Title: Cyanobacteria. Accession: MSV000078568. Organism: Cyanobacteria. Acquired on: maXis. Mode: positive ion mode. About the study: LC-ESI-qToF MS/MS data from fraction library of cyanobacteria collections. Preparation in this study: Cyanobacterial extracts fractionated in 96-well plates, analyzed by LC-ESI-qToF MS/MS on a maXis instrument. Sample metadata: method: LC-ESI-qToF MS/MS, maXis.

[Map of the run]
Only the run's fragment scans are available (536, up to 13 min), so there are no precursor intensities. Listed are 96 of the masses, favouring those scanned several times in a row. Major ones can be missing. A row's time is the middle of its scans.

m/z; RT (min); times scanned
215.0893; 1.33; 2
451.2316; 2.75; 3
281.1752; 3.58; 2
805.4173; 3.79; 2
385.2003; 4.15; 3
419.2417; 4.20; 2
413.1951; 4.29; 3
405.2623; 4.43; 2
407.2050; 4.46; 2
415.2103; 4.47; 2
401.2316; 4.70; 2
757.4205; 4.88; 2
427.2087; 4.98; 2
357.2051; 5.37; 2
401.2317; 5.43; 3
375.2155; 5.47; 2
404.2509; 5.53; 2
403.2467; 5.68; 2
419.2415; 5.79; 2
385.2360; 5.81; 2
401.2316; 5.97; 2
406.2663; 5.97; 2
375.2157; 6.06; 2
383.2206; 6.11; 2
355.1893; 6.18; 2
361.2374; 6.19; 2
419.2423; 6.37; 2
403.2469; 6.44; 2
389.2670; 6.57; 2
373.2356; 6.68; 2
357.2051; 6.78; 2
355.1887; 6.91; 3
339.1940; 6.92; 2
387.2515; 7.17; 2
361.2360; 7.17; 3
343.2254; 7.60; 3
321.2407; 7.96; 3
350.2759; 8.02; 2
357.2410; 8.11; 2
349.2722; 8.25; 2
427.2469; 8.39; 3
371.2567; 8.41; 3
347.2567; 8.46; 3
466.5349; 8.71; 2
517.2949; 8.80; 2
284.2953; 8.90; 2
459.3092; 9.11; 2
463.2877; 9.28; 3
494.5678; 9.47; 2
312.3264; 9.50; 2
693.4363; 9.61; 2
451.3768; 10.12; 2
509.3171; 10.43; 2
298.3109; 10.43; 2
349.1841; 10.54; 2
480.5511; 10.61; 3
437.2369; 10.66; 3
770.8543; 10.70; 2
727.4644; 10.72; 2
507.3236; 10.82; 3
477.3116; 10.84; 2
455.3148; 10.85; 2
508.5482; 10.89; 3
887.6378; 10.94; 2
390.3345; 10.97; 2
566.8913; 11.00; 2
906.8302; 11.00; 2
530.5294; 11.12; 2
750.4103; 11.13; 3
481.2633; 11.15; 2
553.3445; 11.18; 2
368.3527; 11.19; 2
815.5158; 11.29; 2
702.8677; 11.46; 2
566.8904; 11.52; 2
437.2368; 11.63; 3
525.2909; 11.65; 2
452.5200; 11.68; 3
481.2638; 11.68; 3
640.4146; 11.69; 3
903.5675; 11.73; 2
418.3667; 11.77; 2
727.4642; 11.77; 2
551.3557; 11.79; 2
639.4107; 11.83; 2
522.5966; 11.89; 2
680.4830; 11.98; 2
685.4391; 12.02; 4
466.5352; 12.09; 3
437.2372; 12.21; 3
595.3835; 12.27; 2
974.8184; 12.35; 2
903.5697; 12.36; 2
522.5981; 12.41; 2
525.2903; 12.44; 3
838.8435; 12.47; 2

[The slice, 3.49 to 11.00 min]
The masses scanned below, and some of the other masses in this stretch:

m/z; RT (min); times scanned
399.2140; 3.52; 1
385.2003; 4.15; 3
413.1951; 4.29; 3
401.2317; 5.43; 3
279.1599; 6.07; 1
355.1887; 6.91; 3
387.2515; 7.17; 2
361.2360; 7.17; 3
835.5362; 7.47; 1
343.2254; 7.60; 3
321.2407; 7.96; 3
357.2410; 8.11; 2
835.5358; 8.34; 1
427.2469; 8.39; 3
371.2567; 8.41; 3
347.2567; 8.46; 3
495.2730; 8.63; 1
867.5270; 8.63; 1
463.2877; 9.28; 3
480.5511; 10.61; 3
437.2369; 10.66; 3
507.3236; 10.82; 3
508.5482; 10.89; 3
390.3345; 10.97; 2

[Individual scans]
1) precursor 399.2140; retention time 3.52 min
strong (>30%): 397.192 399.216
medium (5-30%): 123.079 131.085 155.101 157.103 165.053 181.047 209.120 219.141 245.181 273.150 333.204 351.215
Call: Tentative composition C22H32NaO5+. Estimated probability 0.66.
Annotated peaks: 399.216 C22H32NaO5+ (precursor); 273.150 C17H21O3+; 181.047 C7H10NaO4+

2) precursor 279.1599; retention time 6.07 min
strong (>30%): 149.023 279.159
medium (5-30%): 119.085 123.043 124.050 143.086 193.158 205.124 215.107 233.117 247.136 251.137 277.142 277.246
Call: Tentative composition C16H23O4+. Estimated probability 0.85.
Annotated peaks: 279.159 C16H23O4+ (precursor); 233.117 C14H17O3+; 215.107 C14H15O2+; 205.124 C13H17O2+; 193.158 C13H21O+; 149.023 C8H5O3+; 143.086 C11H11+; 123.043 C7H7O2+; 119.085 C9H11+
Structure candidates for C16H22O4 [M+H]+, most likely first: Dibutyl phthalate, CCCCOC(=O)c1ccccc1C(=O)OCCCC 0.06; Octyl hydrogen phthalate, CCCCCCCCOC(=O)c1ccccc1C(=O)O 0.04; not listed 0.90

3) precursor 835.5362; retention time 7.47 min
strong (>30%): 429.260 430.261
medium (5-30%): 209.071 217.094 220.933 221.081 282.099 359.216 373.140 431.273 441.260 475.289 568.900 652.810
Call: Tentative composition C48H76NaO10+. Estimated probability 0.79.
Annotated peaks: 359.216 C20H32NaO4+; 221.081 C12H13O4+

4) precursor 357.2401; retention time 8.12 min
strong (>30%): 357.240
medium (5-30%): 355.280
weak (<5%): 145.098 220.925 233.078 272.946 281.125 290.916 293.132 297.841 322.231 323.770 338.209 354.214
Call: Tentative composition C21H34NaO3+. This ion alone may not settle the call.

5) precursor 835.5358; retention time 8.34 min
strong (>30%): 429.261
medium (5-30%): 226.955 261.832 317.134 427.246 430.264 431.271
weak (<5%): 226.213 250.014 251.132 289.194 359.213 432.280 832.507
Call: Tentative composition C48H76NaO10+. Estimated probability 0.83.

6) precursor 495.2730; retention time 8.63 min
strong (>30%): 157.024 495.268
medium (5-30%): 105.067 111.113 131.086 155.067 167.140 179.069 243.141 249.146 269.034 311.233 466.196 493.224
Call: Tentative composition C37H35O+. Possibly formed in the source.

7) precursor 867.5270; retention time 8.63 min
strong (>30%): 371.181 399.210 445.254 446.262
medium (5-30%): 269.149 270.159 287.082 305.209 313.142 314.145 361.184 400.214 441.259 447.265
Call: Likely CC1CCC(C(C)C2CC3CCC(O3)C(C)C(=O)CC3CCC(O3)C(C)C(=O)OC(C(C)C3CCC(C)O3)CC3CCC(O3)C(C)C(=O)CC3CCC(O3)C(C)C(=O)O2)O1 (C48H76O12, [M+Na]+). Estimated probability 0.73.
Annotated peaks: 269.149 C16H22NaO2+

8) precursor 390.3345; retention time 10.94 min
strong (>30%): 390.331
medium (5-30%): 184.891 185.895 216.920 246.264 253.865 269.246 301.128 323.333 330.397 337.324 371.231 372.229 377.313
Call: Tentative composition C23H45NNaO2+. This ion alone may not settle the call.

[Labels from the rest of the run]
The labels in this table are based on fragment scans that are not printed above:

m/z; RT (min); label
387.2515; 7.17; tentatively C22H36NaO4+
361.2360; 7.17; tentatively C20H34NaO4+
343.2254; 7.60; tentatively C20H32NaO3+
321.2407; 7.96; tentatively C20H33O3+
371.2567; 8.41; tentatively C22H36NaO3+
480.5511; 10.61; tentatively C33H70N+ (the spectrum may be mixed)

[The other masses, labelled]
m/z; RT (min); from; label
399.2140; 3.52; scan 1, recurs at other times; tentatively C22H32NaO5+ (perhaps background, or a peak's tail)
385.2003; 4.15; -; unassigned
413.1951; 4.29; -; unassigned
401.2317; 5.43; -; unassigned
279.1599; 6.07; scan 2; tentatively C16H23O4+
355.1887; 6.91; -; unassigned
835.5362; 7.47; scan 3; tentatively C48H76NaO10+
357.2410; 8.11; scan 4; tentatively C21H34NaO3+
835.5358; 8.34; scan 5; tentatively C48H76NaO10+
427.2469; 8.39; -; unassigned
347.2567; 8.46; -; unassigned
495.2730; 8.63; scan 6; tentatively C37H35O+
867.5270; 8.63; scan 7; likely CC1CCC(C(C)C2CC3CCC(O3)C(C)C(=O)CC3CCC(O3)C(C)C(=O)OC(C(C)C3CCC(C)O3)CC3CCC(O3)C(C)C(=O)CC3CCC(O3)C(C)C(=O)O2)O1, C48H76O12 [M+Na]+
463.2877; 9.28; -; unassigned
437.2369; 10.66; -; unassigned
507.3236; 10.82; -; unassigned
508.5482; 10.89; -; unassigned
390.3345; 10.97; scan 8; tentatively C23H45NNaO2+